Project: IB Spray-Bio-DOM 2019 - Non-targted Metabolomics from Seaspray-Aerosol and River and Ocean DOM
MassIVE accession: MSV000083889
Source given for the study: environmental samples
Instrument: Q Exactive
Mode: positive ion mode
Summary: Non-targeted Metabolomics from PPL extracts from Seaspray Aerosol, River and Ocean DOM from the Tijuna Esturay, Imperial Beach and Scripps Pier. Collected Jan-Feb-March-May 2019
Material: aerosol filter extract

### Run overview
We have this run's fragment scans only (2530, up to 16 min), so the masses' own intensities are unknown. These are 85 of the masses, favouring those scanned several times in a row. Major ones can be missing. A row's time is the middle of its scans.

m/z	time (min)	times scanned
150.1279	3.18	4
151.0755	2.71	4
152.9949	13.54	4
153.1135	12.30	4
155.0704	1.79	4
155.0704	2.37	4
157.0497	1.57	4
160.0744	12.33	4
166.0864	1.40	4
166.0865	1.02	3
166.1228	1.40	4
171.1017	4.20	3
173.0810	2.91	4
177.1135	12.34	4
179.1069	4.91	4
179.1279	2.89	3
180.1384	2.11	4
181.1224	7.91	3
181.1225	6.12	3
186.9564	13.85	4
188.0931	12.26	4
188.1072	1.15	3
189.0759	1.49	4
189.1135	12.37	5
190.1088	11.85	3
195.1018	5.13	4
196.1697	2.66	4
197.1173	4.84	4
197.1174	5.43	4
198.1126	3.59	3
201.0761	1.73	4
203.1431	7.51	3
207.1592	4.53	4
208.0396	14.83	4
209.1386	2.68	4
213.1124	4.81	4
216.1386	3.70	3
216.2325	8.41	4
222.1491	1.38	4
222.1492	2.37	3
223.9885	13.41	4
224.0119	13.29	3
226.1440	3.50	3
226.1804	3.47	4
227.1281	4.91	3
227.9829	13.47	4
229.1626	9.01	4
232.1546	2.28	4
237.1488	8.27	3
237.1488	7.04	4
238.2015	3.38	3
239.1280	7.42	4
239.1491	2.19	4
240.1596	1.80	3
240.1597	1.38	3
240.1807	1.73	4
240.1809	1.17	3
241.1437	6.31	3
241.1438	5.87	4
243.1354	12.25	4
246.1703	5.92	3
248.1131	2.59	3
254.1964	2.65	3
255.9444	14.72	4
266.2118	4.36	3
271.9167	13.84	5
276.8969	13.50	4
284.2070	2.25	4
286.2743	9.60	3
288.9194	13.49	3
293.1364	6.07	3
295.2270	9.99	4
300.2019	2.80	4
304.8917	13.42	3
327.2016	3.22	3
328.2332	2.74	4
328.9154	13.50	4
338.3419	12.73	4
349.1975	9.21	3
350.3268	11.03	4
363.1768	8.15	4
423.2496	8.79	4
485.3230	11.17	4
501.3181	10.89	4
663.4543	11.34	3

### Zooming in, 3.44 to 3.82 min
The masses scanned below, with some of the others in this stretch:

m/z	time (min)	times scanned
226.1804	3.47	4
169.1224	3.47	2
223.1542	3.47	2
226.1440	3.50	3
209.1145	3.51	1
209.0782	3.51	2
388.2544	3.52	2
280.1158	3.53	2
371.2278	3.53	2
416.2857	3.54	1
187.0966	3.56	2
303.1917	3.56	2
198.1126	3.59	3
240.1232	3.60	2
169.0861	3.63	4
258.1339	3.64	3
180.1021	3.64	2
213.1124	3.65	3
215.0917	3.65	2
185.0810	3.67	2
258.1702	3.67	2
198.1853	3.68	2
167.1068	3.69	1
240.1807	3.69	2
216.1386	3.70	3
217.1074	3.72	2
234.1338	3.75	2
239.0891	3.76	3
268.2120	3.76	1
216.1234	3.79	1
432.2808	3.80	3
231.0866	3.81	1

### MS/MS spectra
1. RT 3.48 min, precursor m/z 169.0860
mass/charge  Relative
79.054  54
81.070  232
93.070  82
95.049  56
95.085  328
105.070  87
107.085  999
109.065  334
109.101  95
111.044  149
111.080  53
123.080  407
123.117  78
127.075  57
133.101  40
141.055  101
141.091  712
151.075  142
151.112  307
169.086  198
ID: The ion is C9H13O3+.
Fragment ions: 79.054: C6H7+ (loss of C3H6O3); 81.070: C6H9+ (loss of C3H4O3); 93.070: C7H9+ (loss of C2H4O3); 95.049: C6H7O+ (loss of C3H6O2); 95.085: C7H11+ (loss of C2H2O3); 105.070: C8H9+ (loss of CH2O2 + H2O); 107.085: C8H11+ (loss of CH2O3); 109.065: C7H9O+ (loss of C2H4O2); 111.044: C6H7O2+ (loss of C3H6O); 111.080: C7H11O+ (loss of C2H2O2); 127.075: C7H11O2+ (loss of C2H2O); 141.055: C7H9O3+ (loss of C2H4); 141.091: C8H13O2+ (loss of CO); 151.075: C9H11O2+ (loss of H2O); 169.086: C9H13O3+ (precursor)

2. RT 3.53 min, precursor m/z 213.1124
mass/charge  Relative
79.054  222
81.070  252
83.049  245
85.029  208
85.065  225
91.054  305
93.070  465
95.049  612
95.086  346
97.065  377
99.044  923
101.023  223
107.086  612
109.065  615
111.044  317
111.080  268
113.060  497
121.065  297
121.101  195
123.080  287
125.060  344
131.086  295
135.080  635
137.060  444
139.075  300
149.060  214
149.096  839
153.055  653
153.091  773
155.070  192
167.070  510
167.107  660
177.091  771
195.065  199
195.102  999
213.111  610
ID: Likely formula C11H16O4 ([M+H]+, ion C11H17O4+). This scan alone may not settle the call.
Fragment ions: 79.054: C6H7+; 81.070: C6H9+; 83.049: C5H7O+; 85.029: C4H5O2+; 85.065: C5H9O+; 91.054: C7H7+; 93.070: C7H9+; 95.049: C6H7O+; 95.086: C7H11+; 97.065: C6H9O+; 99.044: C5H7O2+; 101.023: C4H5O3+; 107.086: C8H11+; 109.065: C7H9O+; 111.044: C6H7O2+; 111.080: C7H11O+; 113.060: C6H9O2+; 121.065: C8H9O+ (loss of C3H8O3); 125.060: C7H9O2+ (loss of C4H8O2); 131.086: C10H11+; 135.080: C9H11O+ (loss of C2H6O3); 137.060: C8H9O2+ (loss of C3H8O2); 139.075: C8H11O2+ (loss of C3H6O2); 149.060: C9H9O2+; 149.096: C10H13O+ (loss of CH2O2 + H2O); 153.055: C8H9O3+ (loss of C3H8O); 153.091: C9H13O2+ (loss of C2H4O2); 155.070: C8H11O3+ (loss of C3H6O); 167.070: C9H11O3+ (loss of C2H6O); 167.107: C10H15O2+ (loss of CH2O2); 177.091: C11H13O2+ (loss of 2 H2O); 195.102: C11H15O3+ (loss of H2O); 213.111: C11H17O4+ (precursor)

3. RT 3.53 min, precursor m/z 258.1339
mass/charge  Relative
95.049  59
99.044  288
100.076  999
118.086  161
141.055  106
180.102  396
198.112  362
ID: Likely formula C12H19NO5 ([M+H]+, ion C12H20NO5+).
Fragment ions: 95.049: C6H7O+; 99.044: C5H7O2+; 100.076: C5H10NO+; 118.086: C5H12NO2+; 141.055: C7H9O3+; 180.102: C10H14NO2+ (loss of C2H6O3); 198.112: C10H16NO3+ (loss of C2H4O2)

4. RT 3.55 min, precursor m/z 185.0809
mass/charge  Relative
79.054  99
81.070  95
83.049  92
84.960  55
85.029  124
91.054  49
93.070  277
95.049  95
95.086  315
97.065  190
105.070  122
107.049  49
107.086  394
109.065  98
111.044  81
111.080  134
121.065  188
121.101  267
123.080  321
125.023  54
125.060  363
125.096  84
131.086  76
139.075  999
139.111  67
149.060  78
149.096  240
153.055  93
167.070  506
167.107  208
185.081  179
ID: The ion is C9H13O4+.
Fragment ions: 79.054: C6H7+; 81.070: C6H9+; 83.049: C5H7O+; 85.029: C4H5O2+; 91.054: C7H7+ (loss of C2H6O4); 93.070: C7H9+ (loss of C2H4O4); 95.049: C6H7O+ (loss of C3H6O3); 95.086: C7H11+ (loss of C2H2O4); 97.065: C6H9O+ (loss of C3H4O3); 105.070: C8H9+ (loss of CH4O4); 107.049: C7H7O+ (loss of C2H6O3); 107.086: C8H11+ (loss of CH2O4); 109.065: C7H9O+ (loss of C2H4O3); 111.044: C6H7O2+ (loss of C3H6O2); 111.080: C7H11O+ (loss of C2H2O3); 121.065: C8H9O+ (loss of CH2O2 + H2O); 125.023: C6H5O3+ (loss of C3H8O); 125.060: C7H9O2+ (loss of C2H4O2); 139.075: C8H11O2+ (loss of CH2O2); 149.060: C9H9O2+ (loss of 2 H2O); 153.055: C8H9O3+ (loss of CH4O); 167.070: C9H11O3+ (loss of H2O); 185.081: C9H13O4+ (precursor)

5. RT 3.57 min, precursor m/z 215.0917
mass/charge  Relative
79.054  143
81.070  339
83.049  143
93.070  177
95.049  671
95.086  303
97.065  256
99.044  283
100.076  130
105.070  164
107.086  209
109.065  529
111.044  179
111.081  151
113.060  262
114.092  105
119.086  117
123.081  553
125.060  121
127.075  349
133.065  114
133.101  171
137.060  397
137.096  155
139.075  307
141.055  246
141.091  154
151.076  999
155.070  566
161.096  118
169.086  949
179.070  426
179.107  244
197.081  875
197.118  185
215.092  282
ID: Likely formula C10H14O5 ([M+H]+, ion C10H15O5+).
Fragment ions: 79.054: C6H7+; 81.070: C6H9+; 83.049: C5H7O+; 93.070: C7H9+; 95.049: C6H7O+; 95.086: C7H11+; 97.065: C6H9O+; 99.044: C5H7O2+; 105.070: C8H9+; 107.086: C8H11+; 109.065: C7H9O+; 111.044: C6H7O2+; 111.081: C7H11O+; 113.060: C6H9O2+; 119.086: C9H11+ (loss of CH4O5); 125.060: C7H9O2+ (loss of C3H6O3); 127.075: C7H11O2+ (loss of C3H4O3); 133.065: C9H9O+; 137.060: C8H9O2+ (loss of C2H6O3); 137.096: C9H13O+ (loss of CH2O4); 139.075: C8H11O2+ (loss of C2H4O3); 141.055: C7H9O3+ (loss of C3H6O2); 141.091: C8H13O2+ (loss of C2H2O3); 151.076: C9H11O2+ (loss of CH2O2 + H2O); 155.070: C8H11O3+ (loss of C2H4O2); 169.086: C9H13O3+ (loss of CH2O2); 179.070: C10H11O3+ (loss of 2 H2O); 197.081: C10H13O4+ (loss of H2O); 215.092: C10H15O5+ (precursor)

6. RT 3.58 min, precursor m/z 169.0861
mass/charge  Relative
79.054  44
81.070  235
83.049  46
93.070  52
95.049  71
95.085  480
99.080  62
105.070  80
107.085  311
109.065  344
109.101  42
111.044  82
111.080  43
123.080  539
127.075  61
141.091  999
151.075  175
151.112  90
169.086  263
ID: The ion is C9H13O3+.
Fragment ions: 79.054: C6H7+ (loss of C3H6O3); 81.070: C6H9+ (loss of C3H4O3); 83.049: C5H7O+ (loss of C4H6O2); 93.070: C7H9+ (loss of C2H4O3); 95.049: C6H7O+ (loss of C3H6O2); 95.085: C7H11+ (loss of C2H2O3); 99.080: C6H11O+ (loss of C3H2O2); 105.070: C8H9+ (loss of CH2O2 + H2O); 107.085: C8H11+ (loss of CH2O3); 109.065: C7H9O+ (loss of C2H4O2); 111.044: C6H7O2+ (loss of C3H6O); 111.080: C7H11O+ (loss of C2H2O2); 127.075: C7H11O2+ (loss of C2H2O); 141.091: C8H13O2+ (loss of CO); 151.075: C9H11O2+ (loss of H2O); 169.086: C9H13O3+ (precursor)

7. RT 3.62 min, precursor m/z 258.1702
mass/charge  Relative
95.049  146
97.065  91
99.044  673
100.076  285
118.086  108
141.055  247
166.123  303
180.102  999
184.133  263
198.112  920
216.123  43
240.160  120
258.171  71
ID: The ion is C13H24NO4+.
Fragment ions: 95.049: C6H7O+; 97.065: C6H9O+; 99.044: C5H7O2+; 100.076: C5H10NO+; 118.086: C5H12NO2+; 141.055: C7H9O3+; 166.123: C10H16NO+ (loss of C3H8O3); 180.102: C10H14NO2+; 184.133: C10H18NO2+ (loss of C3H6O2); 198.112: C10H16NO3+ (loss of C3H8O); 216.123: C10H18NO4+ (loss of C3H6); 240.160: C13H22NO3+ (loss of H2O); 258.171: C13H24NO4+ (precursor)

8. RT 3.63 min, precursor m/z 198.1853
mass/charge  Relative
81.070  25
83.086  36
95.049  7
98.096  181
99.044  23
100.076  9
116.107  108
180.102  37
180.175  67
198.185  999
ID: Likely formula C12H23NO ([M+H]+, ion C12H24NO+). Likely class: Organooxygen compounds.
Fragment ions: 81.070: C6H9+; 83.086: C6H11+; 95.049: C6H7O+; 98.096: C6H12N+; 100.076: C5H10NO+ (loss of C7H14); 116.107: C6H14NO+ (loss of C6H10); 180.175: C12H22N+ (loss of H2O); 198.185: C12H24NO+ (precursor)
Structure candidates for C12H23NO [M+H]+, most likely first: 2-(cyclohexylamino)cyclohexan-1-ol, OC1CCCCC1NC1CCCCC1 (45%); something else (55%)

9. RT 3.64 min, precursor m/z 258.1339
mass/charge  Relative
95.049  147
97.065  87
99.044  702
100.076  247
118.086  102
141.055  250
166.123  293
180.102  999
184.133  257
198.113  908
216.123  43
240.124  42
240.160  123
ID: The ion is C12H20NO5+.
Fragment ions: 95.049: C6H7O+; 97.065: C6H9O+; 99.044: C5H7O2+; 100.076: C5H10NO+; 118.086: C5H12NO2+; 141.055: C7H9O3+; 166.123: C10H16NO+ (loss of C2H4O4); 180.102: C10H14NO2+ (loss of C2H6O3); 184.133: C10H18NO2+ (loss of C2H2O3); 198.113: C10H16NO3+ (loss of C2H4O2); 216.123: C10H18NO4+ (loss of C2H2O); 240.124: C12H18NO4+ (loss of H2O)

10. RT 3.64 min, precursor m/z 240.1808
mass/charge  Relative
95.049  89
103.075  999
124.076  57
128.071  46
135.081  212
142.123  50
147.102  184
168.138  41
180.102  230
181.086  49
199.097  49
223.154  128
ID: Tentatively Tetraglyme, COCCOCCOCCOCCOC (C10H22O5, [M+NH4]+). Likely class: Organooxygen compounds.
Fragment ions: 95.049: C6H7O+; 103.075: C5H11O2+; 147.102: C7H15O3+; 168.138: C10H18NO+; 223.154: C10H23O5+ (loss of NH3)
Structure candidates for C10H22O5 [M+NH4]+, most likely first: Tetraglyme, COCCOCCOCCOCCOC (58%); something else (42%)

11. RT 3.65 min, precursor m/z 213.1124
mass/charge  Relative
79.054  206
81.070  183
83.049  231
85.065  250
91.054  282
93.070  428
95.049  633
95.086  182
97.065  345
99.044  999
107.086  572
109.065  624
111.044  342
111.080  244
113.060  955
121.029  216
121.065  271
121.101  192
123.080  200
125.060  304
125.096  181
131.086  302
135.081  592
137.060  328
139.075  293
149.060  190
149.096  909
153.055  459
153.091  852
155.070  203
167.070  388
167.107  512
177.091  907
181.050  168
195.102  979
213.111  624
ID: The ion is C11H17O4+.
Fragment ions: 79.054: C6H7+; 81.070: C6H9+; 83.049: C5H7O+; 85.065: C5H9O+; 91.054: C7H7+; 93.070: C7H9+; 95.049: C6H7O+; 95.086: C7H11+; 97.065: C6H9O+; 99.044: C5H7O2+; 107.086: C8H11+; 109.065: C7H9O+; 111.044: C6H7O2+; 111.080: C7H11O+; 113.060: C6H9O2+; 121.065: C8H9O+ (loss of C3H8O3); 125.060: C7H9O2+ (loss of C4H8O2); 125.096: C8H13O+ (loss of C3H4O3); 131.086: C10H11+; 135.081: C9H11O+ (loss of C2H6O3); 137.060: C8H9O2+ (loss of C3H8O2); 139.075: C8H11O2+ (loss of C3H6O2); 149.060: C9H9O2+; 149.096: C10H13O+ (loss of CH2O2 + H2O); 153.055: C8H9O3+ (loss of C3H8O); 153.091: C9H13O2+ (loss of C2H4O2); 155.070: C8H11O3+ (loss of C3H6O); 167.070: C9H11O3+ (loss of C2H6O); 167.107: C10H15O2+ (loss of CH2O2); 177.091: C11H13O2+ (loss of 2 H2O); 195.102: C11H15O3+ (loss of H2O); 213.111: C11H17O4+ (precursor)

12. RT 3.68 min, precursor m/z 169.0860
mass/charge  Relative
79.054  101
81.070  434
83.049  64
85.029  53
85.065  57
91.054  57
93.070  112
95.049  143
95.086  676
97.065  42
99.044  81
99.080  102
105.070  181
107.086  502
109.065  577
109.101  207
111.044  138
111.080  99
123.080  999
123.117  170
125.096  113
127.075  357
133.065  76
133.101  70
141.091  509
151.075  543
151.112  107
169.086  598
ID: The ion is C9H13O3+.
Fragment ions: 79.054: C6H7+ (loss of C3H6O3); 81.070: C6H9+ (loss of C3H4O3); 83.049: C5H7O+ (loss of C4H6O2); 85.029: C4H5O2+ (loss of C5H8O); 85.065: C5H9O+ (loss of C4H4O2); 91.054: C7H7+ (loss of C2H6O3); 93.070: C7H9+ (loss of C2H4O3); 95.049: C6H7O+ (loss of C3H6O2); 95.086: C7H11+ (loss of C2H2O3); 97.065: C6H9O+ (loss of C3H4O2); 99.044: C5H7O2+ (loss of C4H6O); 99.080: C6H11O+ (loss of C3H2O2); 105.070: C8H9+ (loss of CH2O2 + H2O); 107.086: C8H11+ (loss of CH2O3); 109.065: C7H9O+ (loss of C2H4O2); 111.044: C6H7O2+ (loss of C3H6O); 111.080: C7H11O+ (loss of C2H2O2); 125.096: C8H13O+ (loss of CO2); 127.075: C7H11O2+ (loss of C2H2O); 133.065: C9H9O+ (loss of 2 H2O); 141.091: C8H13O2+ (loss of CO); 151.075: C9H11O2+ (loss of H2O); 169.086: C9H13O3+ (precursor)

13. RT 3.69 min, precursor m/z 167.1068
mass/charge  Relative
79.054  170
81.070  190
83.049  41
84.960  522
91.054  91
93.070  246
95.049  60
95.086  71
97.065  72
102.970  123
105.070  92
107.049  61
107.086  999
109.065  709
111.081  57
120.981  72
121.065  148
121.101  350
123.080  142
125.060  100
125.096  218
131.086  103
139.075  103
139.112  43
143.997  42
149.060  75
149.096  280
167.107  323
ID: The ion is C10H15O2+.
Fragment ions: 79.054: C6H7+ (loss of C4H8O2); 81.070: C6H9+ (loss of C4H6O2); 83.049: C5H7O+ (loss of C5H8O); 91.054: C7H7+ (loss of C3H8O2); 93.070: C7H9+ (loss of C3H6O2); 95.049: C6H7O+ (loss of C4H8O); 95.086: C7H11+ (loss of C3H4O2); 97.065: C6H9O+ (loss of C4H6O); 105.070: C8H9+ (loss of C2H6O2); 107.049: C7H7O+ (loss of C3H8O); 107.086: C8H11+ (loss of C2H4O2); 109.065: C7H9O+ (loss of C3H6O); 111.081: C7H11O+ (loss of C3H4O); 121.065: C8H9O+ (loss of C2H6O); 125.060: C7H9O2+ (loss of C3H6); 125.096: C8H13O+ (loss of C2H2O); 131.086: C10H11+ (loss of 2 H2O); 139.075: C8H11O2+ (loss of C2H4); 139.112: C9H15O+ (loss of CO); 149.096: C10H13O+ (loss of H2O); 167.107: C10H15O2+ (precursor)

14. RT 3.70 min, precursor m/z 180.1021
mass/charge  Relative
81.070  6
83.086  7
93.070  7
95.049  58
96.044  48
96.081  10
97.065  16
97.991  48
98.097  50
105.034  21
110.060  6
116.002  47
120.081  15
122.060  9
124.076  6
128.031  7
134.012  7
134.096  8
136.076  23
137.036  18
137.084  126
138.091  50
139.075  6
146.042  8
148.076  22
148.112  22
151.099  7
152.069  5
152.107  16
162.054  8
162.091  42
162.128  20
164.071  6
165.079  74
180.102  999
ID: The ion is C10H14NO2+.
Fragment ions: 81.070: C6H9+ (loss of C4H5NO2); 83.086: C6H11+ (loss of C4H3NO2); 93.070: C7H9+ (loss of C3H5NO2); 95.049: C6H7O+ (loss of C4H7NO); 96.044: C5H6NO+ (loss of C5H8O); 96.081: C6H10N+ (loss of C4H4O2); 97.065: C6H9O+ (loss of C4H5NO); 98.097: C6H12N+ (loss of C4H2O2); 105.034: C7H5O+ (loss of C3H9NO); 110.060: C6H8NO+ (loss of C4H6O); 120.081: C8H10N+ (loss of C2H4O2); 122.060: C7H8NO+ (loss of C3H6O); 124.076: C7H10NO+ (loss of C3H4O); 134.096: C9H12N+ (loss of CH2O2); 136.076: C8H10NO+ (loss of C2H4O); 137.084: C8H11NO+•; 138.091: C8H12NO+ (loss of C2H2O); 139.075: C8H11O2+ (loss of C2H3N); 148.076: C9H10NO+ (loss of CH4O); 152.107: C9H14NO+ (loss of CO); 162.091: C10H12NO+ (loss of H2O); 164.071: C9H10NO2+ (loss of CH4); 165.079: C9H11NO2+•; 180.102: C10H14NO2+ (precursor)

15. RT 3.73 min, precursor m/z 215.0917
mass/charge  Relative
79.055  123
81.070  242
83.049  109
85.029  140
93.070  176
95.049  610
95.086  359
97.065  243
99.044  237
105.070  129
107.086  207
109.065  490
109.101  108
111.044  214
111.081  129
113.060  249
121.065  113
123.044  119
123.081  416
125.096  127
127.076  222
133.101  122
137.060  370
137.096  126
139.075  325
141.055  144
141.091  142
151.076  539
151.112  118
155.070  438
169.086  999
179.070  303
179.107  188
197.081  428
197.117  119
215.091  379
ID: The ion is C10H15O5+.
Fragment ions: 79.055: C6H7+; 81.070: C6H9+; 83.049: C5H7O+; 85.029: C4H5O2+; 93.070: C7H9+; 95.049: C6H7O+; 95.086: C7H11+; 97.065: C6H9O+; 99.044: C5H7O2+; 105.070: C8H9+; 107.086: C8H11+; 109.065: C7H9O+; 109.101: C8H13+; 111.044: C6H7O2+; 111.081: C7H11O+; 113.060: C6H9O2+; 121.065: C8H9O+ (loss of C2H6O4); 123.044: C7H7O2+ (loss of C3H8O3); 125.096: C8H13O+ (loss of C2H2O4); 127.076: C7H11O2+ (loss of C3H4O3); 137.060: C8H9O2+ (loss of C2H6O3); 137.096: C9H13O+ (loss of CH2O4); 139.075: C8H11O2+ (loss of C2H4O3); 141.055: C7H9O3+ (loss of C3H6O2); 141.091: C8H13O2+ (loss of C2H2O3); 151.076: C9H11O2+ (loss of CH2O2 + H2O); 155.070: C8H11O3+ (loss of C2H4O2); 169.086: C9H13O3+ (loss of CH2O2); 179.070: C10H11O3+ (loss of 2 H2O); 197.081: C10H13O4+ (loss of H2O); 215.091: C10H15O5+ (precursor)

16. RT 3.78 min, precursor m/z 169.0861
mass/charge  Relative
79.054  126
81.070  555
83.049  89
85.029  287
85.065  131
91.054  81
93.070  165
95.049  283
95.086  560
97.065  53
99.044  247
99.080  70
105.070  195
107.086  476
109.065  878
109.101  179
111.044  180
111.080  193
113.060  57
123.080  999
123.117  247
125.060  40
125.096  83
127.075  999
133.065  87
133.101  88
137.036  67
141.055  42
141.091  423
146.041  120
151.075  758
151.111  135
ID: The ion is C9H13O3+. This scan alone may not settle the call.
Fragment ions: 79.054: C6H7+ (loss of C3H6O3); 81.070: C6H9+ (loss of C3H4O3); 83.049: C5H7O+ (loss of C4H6O2); 85.029: C4H5O2+ (loss of C5H8O); 85.065: C5H9O+ (loss of C4H4O2); 91.054: C7H7+ (loss of C2H6O3); 93.070: C7H9+ (loss of C2H4O3); 95.049: C6H7O+ (loss of C3H6O2); 95.086: C7H11+ (loss of C2H2O3); 97.065: C6H9O+ (loss of C3H4O2); 99.044: C5H7O2+ (loss of C4H6O); 99.080: C6H11O+ (loss of C3H2O2); 105.070: C8H9+ (loss of CH2O2 + H2O); 107.086: C8H11+ (loss of CH2O3); 109.065: C7H9O+ (loss of C2H4O2); 111.044: C6H7O2+ (loss of C3H6O); 111.080: C7H11O+ (loss of C2H2O2); 113.060: C6H9O2+ (loss of C3H4O); 125.060: C7H9O2+ (loss of C2H4O); 125.096: C8H13O+ (loss of CO2); 127.075: C7H11O2+ (loss of C2H2O); 133.065: C9H9O+ (loss of 2 H2O); 141.055: C7H9O3+ (loss of C2H4); 141.091: C8H13O2+ (loss of CO); 151.075: C9H11O2+ (loss of H2O)

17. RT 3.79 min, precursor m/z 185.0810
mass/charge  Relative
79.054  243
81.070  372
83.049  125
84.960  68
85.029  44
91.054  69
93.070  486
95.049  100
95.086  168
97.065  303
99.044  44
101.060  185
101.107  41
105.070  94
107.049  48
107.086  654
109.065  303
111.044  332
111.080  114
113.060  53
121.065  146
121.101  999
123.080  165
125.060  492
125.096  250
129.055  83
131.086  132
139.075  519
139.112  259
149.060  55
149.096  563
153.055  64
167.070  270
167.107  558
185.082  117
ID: The ion is C9H13O4+.
Fragment ions: 79.054: C6H7+; 81.070: C6H9+; 83.049: C5H7O+; 85.029: C4H5O2+; 91.054: C7H7+ (loss of C2H6O4); 93.070: C7H9+ (loss of C2H4O4); 95.049: C6H7O+ (loss of C3H6O3); 95.086: C7H11+ (loss of C2H2O4); 97.065: C6H9O+ (loss of C3H4O3); 99.044: C5H7O2+ (loss of C4H6O2); 101.060: C5H9O2+ (loss of C4H4O2); 105.070: C8H9+ (loss of CH4O4); 107.049: C7H7O+ (loss of C2H6O3); 107.086: C8H11+ (loss of CH2O4); 109.065: C7H9O+ (loss of C2H4O3); 111.044: C6H7O2+ (loss of C3H6O2); 111.080: C7H11O+ (loss of C2H2O3); 113.060: C6H9O2+ (loss of C3H4O2); 121.065: C8H9O+ (loss of CH2O2 + H2O); 125.060: C7H9O2+ (loss of C2H4O2); 129.055: C6H9O3+ (loss of C3H4O); 139.075: C8H11O2+ (loss of CH2O2); 149.060: C9H9O2+ (loss of 2 H2O); 153.055: C8H9O3+ (loss of CH4O); 167.070: C9H11O3+ (loss of H2O); 185.082: C9H13O4+ (precursor)

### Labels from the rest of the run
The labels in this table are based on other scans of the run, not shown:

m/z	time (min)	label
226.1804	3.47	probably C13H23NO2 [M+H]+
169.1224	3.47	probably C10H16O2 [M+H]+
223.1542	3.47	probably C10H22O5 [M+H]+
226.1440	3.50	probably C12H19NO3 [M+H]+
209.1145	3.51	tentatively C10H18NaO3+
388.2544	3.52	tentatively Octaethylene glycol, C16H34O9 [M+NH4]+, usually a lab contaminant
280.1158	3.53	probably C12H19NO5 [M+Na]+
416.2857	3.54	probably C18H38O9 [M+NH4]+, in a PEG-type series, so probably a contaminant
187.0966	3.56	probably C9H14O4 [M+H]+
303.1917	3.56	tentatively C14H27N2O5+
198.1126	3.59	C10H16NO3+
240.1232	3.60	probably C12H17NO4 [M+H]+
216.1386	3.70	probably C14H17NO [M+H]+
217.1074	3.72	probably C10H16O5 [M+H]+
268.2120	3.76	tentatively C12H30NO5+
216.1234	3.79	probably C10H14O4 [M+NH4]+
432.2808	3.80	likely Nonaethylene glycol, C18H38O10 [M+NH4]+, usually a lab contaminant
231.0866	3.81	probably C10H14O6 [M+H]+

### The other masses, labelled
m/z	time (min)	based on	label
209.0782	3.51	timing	probably [M+Na]+ of the molecule that gives 187.0966 (C9H14O4)
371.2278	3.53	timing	probably [M+H]+ of the molecule that gives 388.2544 (tentatively Octaethylene glycol), usually a lab contaminant
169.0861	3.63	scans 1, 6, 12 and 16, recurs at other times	C9H13O3+ (perhaps background, or a peak's tail)
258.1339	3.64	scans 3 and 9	probably C12H19NO5 [M+H]+
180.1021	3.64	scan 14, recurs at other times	C10H14NO2+ (perhaps background, or a peak's tail)
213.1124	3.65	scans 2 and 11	probably C11H16O4 [M+H]+
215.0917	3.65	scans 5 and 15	probably C10H14O5 [M+H]+
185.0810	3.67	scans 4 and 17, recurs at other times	C9H13O4+ (perhaps background, or a peak's tail)
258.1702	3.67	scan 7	C13H24NO4+
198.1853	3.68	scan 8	probably C12H23NO [M+H]+
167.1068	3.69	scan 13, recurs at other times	C10H15O2+ (perhaps background, or a peak's tail)
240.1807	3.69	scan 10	tentatively Tetraglyme, C10H22O5 [M+NH4]+, usually a lab contaminant
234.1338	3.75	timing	probably [M+NH4]+ of the molecule that gives 217.1074 (C10H16O5)
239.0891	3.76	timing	probably [M+Na]+ of the molecule that gives 217.1074 (C10H16O5)

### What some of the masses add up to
- At 3.52 min, 2 masses probably come from one molecule, tentatively Octaethylene glycol (C16H34O9), usually a lab contaminant: 388.2544 [M+NH4]+ and 371.2278 [M+H]+.
- At 3.56 min, 2 masses probably come from one molecule, C9H14O4: 187.0966 [M+H]+ and 209.0782 [M+Na]+.
- At 3.72 min, 3 masses probably come from one molecule, C10H16O5: 217.1074 [M+H]+, 239.0891 [M+Na]+ and 234.1338 [M+NH4]+.